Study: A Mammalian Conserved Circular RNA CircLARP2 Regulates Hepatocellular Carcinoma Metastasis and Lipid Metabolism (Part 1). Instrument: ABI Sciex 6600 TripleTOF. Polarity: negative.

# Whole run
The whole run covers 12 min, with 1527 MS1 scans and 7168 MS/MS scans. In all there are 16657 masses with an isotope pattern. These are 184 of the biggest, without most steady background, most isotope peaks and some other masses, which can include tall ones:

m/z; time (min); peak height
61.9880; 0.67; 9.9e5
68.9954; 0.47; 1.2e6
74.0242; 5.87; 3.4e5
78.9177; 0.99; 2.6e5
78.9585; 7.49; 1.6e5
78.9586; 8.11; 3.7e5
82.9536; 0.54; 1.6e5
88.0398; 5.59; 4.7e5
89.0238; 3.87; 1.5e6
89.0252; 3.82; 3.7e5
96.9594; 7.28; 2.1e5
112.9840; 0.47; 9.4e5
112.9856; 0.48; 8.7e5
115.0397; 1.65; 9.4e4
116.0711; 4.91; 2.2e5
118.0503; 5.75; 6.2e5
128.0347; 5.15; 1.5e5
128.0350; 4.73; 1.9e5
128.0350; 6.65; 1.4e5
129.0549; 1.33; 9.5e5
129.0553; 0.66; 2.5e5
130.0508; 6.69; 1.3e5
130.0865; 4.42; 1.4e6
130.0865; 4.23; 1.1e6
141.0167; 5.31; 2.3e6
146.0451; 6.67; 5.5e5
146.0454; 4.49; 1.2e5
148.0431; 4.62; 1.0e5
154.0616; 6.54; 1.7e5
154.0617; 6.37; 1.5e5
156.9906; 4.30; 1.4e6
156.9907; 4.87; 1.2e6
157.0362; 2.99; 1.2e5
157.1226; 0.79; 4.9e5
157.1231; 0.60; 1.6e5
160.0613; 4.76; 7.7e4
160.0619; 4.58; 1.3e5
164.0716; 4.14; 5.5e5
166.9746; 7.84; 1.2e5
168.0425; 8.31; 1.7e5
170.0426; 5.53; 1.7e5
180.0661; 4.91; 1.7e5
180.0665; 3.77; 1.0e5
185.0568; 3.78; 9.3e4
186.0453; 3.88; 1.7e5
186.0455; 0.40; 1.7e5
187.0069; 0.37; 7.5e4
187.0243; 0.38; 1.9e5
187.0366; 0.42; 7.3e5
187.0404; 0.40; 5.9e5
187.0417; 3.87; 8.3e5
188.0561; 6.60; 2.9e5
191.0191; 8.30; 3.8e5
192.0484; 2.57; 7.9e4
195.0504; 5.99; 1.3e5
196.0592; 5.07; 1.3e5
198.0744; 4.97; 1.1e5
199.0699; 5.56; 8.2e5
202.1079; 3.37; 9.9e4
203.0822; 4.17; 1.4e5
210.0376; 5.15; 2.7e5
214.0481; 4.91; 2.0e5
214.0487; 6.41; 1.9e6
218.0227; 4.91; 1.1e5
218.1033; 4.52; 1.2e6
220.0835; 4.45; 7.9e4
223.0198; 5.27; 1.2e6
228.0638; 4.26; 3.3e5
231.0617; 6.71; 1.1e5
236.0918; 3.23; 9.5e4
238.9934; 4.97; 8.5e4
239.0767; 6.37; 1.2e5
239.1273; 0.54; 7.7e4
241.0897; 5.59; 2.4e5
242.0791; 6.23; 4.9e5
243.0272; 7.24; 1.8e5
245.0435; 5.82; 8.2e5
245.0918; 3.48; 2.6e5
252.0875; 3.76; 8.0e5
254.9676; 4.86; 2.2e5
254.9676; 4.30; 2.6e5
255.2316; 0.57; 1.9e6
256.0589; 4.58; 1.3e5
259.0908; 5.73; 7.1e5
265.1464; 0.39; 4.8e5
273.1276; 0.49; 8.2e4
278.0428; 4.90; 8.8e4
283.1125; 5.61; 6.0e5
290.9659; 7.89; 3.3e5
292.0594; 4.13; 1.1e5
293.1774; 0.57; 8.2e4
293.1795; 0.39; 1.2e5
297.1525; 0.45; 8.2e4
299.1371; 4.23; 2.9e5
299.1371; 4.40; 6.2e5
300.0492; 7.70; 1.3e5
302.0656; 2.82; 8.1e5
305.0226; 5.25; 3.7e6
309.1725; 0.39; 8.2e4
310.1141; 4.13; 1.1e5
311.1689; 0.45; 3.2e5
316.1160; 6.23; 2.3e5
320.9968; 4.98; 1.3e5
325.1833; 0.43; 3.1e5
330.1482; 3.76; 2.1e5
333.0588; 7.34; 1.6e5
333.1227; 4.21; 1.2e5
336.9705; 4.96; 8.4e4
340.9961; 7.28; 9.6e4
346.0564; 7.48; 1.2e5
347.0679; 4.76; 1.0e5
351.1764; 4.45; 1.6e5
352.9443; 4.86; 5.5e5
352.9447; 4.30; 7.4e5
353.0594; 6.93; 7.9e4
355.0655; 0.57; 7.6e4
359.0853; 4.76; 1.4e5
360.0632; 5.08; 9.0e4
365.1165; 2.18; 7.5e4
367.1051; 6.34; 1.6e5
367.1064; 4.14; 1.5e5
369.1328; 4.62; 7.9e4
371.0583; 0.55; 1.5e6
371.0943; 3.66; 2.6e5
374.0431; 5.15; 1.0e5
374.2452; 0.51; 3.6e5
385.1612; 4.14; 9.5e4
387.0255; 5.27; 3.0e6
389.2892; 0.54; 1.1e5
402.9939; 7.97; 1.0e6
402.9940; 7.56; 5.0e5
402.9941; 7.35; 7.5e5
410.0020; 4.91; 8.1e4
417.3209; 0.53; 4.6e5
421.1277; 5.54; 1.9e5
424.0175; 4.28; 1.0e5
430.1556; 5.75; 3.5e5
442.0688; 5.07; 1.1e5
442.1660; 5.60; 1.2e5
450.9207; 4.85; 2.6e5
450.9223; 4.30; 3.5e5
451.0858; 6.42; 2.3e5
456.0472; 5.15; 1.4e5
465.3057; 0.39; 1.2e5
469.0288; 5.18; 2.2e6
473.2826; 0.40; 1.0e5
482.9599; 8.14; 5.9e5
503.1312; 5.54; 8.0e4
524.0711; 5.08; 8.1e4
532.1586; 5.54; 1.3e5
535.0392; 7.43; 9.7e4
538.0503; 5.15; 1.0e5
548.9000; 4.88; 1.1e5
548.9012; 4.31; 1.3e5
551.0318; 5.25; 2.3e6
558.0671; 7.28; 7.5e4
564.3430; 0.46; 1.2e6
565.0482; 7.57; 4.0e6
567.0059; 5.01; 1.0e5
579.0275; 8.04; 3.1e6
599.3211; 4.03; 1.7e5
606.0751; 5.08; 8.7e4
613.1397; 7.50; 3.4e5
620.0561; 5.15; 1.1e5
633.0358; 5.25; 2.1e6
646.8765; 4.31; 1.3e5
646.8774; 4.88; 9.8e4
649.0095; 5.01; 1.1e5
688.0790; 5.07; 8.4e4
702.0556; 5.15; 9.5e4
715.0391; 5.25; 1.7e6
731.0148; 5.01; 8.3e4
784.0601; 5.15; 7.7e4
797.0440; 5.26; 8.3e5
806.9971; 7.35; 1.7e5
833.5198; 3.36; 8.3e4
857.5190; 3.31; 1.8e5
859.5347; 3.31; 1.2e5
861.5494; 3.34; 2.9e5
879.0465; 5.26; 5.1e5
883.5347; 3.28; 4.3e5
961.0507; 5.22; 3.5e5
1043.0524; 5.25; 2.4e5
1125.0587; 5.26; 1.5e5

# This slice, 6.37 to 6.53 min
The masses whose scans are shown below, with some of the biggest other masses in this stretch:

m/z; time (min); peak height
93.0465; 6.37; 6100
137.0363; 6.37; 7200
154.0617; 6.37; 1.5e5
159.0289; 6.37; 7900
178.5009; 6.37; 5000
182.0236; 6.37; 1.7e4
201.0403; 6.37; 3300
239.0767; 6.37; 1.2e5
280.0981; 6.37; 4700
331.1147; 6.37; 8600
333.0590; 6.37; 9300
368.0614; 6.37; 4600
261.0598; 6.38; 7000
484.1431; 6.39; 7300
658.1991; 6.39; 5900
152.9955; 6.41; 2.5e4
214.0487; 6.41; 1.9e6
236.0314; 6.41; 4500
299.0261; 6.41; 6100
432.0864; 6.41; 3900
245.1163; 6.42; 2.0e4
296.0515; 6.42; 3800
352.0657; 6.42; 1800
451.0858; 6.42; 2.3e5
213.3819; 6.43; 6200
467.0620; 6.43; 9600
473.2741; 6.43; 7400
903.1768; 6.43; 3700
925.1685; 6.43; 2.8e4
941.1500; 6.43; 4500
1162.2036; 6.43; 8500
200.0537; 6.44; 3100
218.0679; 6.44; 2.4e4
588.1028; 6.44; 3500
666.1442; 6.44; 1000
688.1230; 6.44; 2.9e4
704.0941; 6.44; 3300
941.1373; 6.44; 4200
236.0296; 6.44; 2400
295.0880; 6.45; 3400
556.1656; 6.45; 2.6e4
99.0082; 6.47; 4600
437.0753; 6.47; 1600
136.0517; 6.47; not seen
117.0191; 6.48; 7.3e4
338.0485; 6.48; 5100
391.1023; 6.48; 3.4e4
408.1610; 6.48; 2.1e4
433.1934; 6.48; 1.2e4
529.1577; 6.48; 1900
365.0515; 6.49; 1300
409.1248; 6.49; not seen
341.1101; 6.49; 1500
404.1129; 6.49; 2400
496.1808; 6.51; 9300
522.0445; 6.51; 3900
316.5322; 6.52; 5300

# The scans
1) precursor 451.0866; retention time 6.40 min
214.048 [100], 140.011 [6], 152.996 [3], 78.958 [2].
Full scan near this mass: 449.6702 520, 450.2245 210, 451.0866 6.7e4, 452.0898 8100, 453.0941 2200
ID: Tentative composition C10H26N2NaO12P2-. This ion alone may not settle the call. Confidence 0.74.

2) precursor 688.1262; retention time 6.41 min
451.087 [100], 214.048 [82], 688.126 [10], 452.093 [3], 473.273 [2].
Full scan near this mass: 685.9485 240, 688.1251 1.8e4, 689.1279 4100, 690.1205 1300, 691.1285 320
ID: Candidate ion formulas, none certain: C22H31N3O20P- 0.18.

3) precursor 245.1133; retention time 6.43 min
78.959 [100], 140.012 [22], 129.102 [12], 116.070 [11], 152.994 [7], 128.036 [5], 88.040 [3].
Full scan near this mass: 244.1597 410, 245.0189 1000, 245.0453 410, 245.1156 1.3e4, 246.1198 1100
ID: Composition C10H17N2O5-; not identified further. A better scan would help confirm this. Some main peaks are unassigned, so the spectrum may be mixed.

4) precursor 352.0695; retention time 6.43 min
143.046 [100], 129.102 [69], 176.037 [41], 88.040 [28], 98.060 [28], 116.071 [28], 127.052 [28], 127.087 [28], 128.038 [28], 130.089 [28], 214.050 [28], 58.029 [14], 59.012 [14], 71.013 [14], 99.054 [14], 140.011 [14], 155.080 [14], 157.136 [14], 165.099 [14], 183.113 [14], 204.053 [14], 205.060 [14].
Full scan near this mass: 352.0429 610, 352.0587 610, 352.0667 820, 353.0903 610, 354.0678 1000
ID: Precursor loses C6H8O6 to 176.037. By mass alone: 116.071 C5H10NO2-, 88.040 C3H6NO2-, 71.013 C3H3O2-, 58.029 C2H4NO-. The spectrum may be mixed.

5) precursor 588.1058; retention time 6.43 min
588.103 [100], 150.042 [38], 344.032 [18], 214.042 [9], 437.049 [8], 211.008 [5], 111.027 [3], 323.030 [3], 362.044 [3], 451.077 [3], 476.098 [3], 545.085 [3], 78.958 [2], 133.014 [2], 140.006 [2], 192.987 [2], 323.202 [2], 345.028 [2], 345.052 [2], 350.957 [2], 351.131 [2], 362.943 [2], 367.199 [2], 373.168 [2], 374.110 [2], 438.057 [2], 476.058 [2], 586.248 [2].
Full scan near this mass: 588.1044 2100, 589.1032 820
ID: C19H23N7O13P-; most likely C19H24N7O13P as [M-H]-. No structure assigned. A better scan would help confirm this. Confidence 0.84.
Candidates for C19H24N7O13P [M-H]-, with the chance of each:
- Nc1nc2c(ncn2C2OC(CO)C(OP(=O)(O)OCC3OC(n4ccc(=O)[nH]c4=O)C(O)C3O)C2O)c(=O)[nH]1: 0.17
- Nc1nc2c(ncn2C2OC(COP(=O)(O)OC3C(CO)OC(n4ccc(=O)[nH]c4=O)C3O)C(O)C2O)c(=O)[nH]1: 0.13
- N=c1nc(O)c2ncn(C3OC(COP(=O)(O)OC4C(O)C(CO)OC4n4ccc(O)nc4=O)C(O)C3O)c2[nH]1: 0.13
- not listed: 0.57
Fragment ions:
- 588.103 precursor
- 78.958 O3P-

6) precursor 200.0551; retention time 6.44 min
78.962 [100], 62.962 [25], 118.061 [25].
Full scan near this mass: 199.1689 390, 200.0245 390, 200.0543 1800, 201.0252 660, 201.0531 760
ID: Tentative composition C8H10NO5-. This ion alone may not settle the call. Some main peaks are unassigned, so the spectrum may be mixed.

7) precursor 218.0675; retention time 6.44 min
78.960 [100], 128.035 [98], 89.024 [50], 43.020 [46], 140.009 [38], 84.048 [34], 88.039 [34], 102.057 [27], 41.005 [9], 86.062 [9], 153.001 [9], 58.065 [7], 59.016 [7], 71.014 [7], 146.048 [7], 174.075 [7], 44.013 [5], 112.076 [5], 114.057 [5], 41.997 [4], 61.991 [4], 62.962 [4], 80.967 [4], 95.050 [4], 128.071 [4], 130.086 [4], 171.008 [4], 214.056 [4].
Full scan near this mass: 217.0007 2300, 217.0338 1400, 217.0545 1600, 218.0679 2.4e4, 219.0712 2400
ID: Tentative composition C8H12NO6-. Confidence 0.81. Likely class: Carboxylic acids and derivatives.
Fragment ions:
- 128.035 C5H6NO3- (C3H6O3 lost)
- 112.076 C6H10NO-
- 102.057 C4H8NO2-
- 89.024 C3H5O3-
- 86.062 C4H8NO-
- 71.014 C3H3O2-
- 44.013 CH2NO-
- 43.020 C2H3O-

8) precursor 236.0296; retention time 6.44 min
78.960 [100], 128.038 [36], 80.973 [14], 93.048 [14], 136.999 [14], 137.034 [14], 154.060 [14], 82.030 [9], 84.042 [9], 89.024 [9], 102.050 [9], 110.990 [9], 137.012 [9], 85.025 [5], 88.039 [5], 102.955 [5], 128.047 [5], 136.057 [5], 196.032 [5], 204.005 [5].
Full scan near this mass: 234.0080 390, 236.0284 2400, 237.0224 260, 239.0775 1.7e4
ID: Composition C5H12NNaO6P-; not identified further. This ion alone may not settle the call.

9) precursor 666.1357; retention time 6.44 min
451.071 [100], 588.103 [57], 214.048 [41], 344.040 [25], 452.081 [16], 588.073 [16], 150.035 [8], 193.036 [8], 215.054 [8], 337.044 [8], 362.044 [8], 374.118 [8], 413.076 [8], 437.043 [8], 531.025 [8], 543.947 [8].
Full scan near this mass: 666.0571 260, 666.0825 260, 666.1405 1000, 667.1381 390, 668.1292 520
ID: Candidate ion formulas, none certain: C28H28NO18- 0.25; C39H25NO8P- 0.22; C39H24NO10- 0.18.

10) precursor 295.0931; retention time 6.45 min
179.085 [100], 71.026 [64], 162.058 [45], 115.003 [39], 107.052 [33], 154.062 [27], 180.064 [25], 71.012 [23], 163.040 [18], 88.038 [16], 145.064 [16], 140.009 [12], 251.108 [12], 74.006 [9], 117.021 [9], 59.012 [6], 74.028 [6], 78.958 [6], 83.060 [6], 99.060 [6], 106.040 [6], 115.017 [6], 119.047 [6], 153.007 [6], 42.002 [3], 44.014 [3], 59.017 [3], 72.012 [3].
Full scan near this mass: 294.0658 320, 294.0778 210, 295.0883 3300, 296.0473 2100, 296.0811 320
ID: By mass alone: 115.003 C4H3O4-, 71.026 C2H3N2O-.

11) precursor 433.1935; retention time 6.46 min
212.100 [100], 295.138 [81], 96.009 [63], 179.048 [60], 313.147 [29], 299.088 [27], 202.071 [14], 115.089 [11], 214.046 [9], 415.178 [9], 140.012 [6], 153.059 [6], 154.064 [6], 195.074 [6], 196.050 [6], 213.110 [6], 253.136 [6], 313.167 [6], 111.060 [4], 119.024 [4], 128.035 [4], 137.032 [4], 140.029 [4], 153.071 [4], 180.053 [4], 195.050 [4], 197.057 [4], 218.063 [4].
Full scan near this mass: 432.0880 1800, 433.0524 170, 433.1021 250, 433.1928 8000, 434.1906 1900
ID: Tentative composition C17H29N4O9-. Confidence 0.61.
Candidates for C17H30N4O9 [M-H]-, with the chance of each:
- CC(=O)NC1C(NC(=O)CC(NC(=O)C(N)C(C)C)C(=O)O)OC(CO)C(O)C1O (in silico): 0.16
- not listed: 0.84
Fragment ions:
- 313.147 C12H25O9-
- 299.088 C12H15N2O7-
- 253.136 C16H17N2O-
- 218.063 C3H12N3O8-
- 214.046 C7H8N3O5-
- 213.110 C6H17N2O6-
- 202.071 C8H12NO5-
- 197.057 C8H9N2O4-
- 196.050 C11H6N3O-
- 195.074 C4H11N4O5-
- 195.050 C6H11O7-
- 153.071 C12H9-
- 128.035 C5H6NO3-
- 96.009 C4H2NO2-

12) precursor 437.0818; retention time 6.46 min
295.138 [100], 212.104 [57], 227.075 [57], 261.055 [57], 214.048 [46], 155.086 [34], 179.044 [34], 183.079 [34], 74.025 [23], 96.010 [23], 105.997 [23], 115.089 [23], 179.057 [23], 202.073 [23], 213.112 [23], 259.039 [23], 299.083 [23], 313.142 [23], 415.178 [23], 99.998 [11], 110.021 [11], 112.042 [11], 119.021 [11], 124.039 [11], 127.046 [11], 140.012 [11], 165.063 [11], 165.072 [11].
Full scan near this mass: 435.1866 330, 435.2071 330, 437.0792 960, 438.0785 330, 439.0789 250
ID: By mass alone: 96.010 C4H2NO2-, 74.025 C2H4NO2-. Commonly read as 74.025 (glycinate), though other structures fit.

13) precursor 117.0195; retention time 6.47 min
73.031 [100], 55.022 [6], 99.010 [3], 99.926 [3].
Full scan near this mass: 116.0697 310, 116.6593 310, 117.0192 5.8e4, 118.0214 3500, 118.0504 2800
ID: Likely Succinic acid, O=C(O)CCC(=O)O (C4H6O4, [M-H]-). Confidence 0.72.
Candidates for C4H6O4 [M-H]-, with the chance of each:
- Succinic acid, O=C(O)CCC(=O)O: 0.72
- not listed: 0.28
Fragment ions:
- 73.031 C3H5O2- (CO2 lost)

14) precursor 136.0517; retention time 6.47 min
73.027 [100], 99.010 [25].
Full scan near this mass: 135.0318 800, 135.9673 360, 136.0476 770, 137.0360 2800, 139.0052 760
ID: Tentative composition C6H6N3O-. This ion alone may not settle the call. Confidence 0.83.

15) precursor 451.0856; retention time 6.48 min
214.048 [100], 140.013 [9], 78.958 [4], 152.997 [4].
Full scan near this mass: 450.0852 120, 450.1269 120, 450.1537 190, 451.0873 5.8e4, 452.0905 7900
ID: Tentative composition C10H26N2NaO12P2-. This ion alone may not settle the call. Confidence 0.66.
Fragment ions:
- 78.958 O3P-

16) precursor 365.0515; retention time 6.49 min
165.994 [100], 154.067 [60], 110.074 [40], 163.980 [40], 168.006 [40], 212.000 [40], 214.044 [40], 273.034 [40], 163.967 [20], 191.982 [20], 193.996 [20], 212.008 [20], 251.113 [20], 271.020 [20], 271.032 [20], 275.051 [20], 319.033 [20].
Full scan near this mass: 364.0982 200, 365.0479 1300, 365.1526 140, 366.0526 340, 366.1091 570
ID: Candidate ion formulas, none certain: C11H14ClN4O8- 0.17.

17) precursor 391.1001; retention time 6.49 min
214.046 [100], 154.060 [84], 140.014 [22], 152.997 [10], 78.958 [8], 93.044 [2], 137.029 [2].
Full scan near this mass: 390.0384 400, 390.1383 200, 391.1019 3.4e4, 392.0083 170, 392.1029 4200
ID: Candidate ion formulas, none certain: C13H20N4O8P- 0.09.

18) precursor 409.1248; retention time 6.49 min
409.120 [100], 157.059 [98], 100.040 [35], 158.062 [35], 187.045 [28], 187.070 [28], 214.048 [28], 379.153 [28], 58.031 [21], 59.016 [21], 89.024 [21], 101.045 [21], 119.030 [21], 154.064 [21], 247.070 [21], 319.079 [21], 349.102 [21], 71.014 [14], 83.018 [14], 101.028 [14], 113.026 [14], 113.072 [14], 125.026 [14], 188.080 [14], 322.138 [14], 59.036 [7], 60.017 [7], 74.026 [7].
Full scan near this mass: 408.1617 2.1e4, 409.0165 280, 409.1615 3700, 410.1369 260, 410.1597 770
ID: Candidate ion formulas, none certain: C17H16F3N6O3- 0.10. Precursor loses C2H4O2 to 349.102, C6H10O5 to 247.070. By mass alone: 113.072 C5H9N2O-, 100.040 C4H6NO2-, 89.024 C3H5O3-, 74.026 C2H4NO2-, 71.014 C3H3O2-, 58.031 C2H4NO-. Commonly read as 89.024 (lactate), though other structures fit.

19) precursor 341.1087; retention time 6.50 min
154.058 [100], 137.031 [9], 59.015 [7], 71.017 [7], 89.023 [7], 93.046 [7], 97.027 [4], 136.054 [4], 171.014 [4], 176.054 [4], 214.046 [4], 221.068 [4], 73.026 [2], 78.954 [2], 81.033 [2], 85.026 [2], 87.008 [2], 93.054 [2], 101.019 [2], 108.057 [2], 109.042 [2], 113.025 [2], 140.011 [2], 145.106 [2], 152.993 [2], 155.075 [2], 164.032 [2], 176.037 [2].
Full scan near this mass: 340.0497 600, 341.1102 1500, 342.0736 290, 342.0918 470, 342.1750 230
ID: Tentative composition C12H21O11-. This ion alone may not settle the call. Some main peaks are unassigned, so the spectrum may be mixed.

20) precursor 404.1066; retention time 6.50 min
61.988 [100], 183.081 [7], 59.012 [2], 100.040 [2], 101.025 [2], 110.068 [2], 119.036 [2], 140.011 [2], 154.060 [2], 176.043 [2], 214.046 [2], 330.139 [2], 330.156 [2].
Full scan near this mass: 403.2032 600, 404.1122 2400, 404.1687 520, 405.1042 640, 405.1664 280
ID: Not annotated.

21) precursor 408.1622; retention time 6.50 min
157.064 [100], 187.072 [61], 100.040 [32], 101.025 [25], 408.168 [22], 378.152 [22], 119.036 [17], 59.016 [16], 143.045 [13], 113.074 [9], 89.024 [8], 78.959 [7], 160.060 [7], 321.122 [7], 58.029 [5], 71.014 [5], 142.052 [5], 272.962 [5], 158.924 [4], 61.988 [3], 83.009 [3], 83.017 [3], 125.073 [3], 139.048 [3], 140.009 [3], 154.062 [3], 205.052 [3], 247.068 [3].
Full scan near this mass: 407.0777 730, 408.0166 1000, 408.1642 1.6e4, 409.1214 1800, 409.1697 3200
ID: Precursor loses CH2O to 378.152. By mass alone: 143.045 C5H7N2O3-, 100.040 C4H6NO2-, 89.024 C3H5O3-, 71.014 C3H3O2-, 58.029 C2H4NO-.

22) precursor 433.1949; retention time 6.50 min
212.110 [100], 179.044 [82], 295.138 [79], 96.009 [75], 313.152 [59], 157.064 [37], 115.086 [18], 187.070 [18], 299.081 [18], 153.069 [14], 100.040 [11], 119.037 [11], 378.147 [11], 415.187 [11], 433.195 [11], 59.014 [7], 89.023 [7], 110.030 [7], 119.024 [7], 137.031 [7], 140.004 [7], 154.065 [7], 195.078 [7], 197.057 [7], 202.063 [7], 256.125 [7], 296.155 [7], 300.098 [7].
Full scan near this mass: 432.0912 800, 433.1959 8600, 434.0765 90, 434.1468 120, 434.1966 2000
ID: Candidate ion formulas, none certain: C18H25N8O5- 0.09. By mass alone: 115.086 C5H11N2O-, 100.040 C4H6NO2-, 59.014 C2H3O2-.

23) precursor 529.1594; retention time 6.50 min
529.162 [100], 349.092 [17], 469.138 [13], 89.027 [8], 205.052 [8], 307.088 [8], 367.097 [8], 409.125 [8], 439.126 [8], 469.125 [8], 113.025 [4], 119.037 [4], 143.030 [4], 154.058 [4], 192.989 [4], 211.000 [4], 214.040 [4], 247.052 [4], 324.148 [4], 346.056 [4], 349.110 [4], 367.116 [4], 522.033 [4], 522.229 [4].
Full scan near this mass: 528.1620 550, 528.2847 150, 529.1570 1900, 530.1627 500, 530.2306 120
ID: Precursor loses C2H4O2 to 469.138, C6H12O6 to 349.092, C12H20O10 to 205.052. By mass alone: 113.025 C5H5O3-. Commonly read as 113.025 (hexuronic acid or hexose fragment), though other structures fit.

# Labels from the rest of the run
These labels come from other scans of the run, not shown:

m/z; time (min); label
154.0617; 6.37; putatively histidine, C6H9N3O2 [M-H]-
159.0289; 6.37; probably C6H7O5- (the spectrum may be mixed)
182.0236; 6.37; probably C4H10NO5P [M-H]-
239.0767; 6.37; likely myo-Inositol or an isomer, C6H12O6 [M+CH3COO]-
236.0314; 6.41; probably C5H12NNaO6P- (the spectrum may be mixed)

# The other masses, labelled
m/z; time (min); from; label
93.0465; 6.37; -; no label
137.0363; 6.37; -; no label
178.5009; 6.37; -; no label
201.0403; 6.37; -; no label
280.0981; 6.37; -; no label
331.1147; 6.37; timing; probably [2M+Na-2H]- of the molecule that gives 154.0617 (putatively histidine)
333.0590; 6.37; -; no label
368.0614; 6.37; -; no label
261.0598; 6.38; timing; probably [M-H+CH3COONa]- of the molecule that gives 239.0767 (likely myo-Inositol or an isomer)
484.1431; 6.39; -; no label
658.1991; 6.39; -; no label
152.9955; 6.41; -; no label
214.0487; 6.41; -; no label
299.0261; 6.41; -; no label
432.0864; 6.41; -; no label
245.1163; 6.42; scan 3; probably C10H17N2O5- (the spectrum may be mixed)
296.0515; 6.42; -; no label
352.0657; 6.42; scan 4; no label
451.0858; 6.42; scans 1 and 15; tentatively C10H26N2NaO12P2-
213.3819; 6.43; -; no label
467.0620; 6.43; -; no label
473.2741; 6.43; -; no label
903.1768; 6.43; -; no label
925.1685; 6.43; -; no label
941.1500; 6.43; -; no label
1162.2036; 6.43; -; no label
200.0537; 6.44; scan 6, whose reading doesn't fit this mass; no label
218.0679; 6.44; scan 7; tentatively C8H12NO6-
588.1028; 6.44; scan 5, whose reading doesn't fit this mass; no label
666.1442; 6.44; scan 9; no label
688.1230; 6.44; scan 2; no label
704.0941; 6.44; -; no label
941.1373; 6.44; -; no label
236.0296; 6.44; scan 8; probably C5H12NNaO6P-
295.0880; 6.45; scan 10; no label
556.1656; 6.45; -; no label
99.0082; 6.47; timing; probably [M-H-H2O]- of the molecule that gives 117.0191 (likely Succinic acid)
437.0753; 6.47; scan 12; no label
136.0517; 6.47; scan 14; tentatively C6H6N3O- (not in the survey scan, so doubtful)
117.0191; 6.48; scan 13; likely Succinic acid, C4H6O4 [M-H]-
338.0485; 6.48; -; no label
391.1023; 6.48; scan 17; no label
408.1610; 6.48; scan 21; no label
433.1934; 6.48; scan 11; tentatively C17H29N4O9-
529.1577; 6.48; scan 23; no label
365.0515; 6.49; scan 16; no label
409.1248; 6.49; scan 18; no label
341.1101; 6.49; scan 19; tentatively C12H21O11- (the spectrum may be mixed)
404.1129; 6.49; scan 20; no label
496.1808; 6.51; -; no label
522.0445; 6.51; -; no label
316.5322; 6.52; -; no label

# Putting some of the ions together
- At 6.37 min, 2 masses probably come from one molecule, putatively histidine (C6H9N3O2): 154.0617 [M-H]- and 331.1147 [2M+Na-2H]-.
- At 6.37 min, 2 masses probably come from one molecule, likely myo-Inositol or an isomer (C6H12O6): 239.0767 [M+CH3COO]- and 261.0598 [M-H+CH3COONa]-.
- At 6.48 min, 2 masses probably come from one molecule, likely Succinic acid (C4H6O4): 117.0191 [M-H]- and 99.0082 [M-H-H2O]-.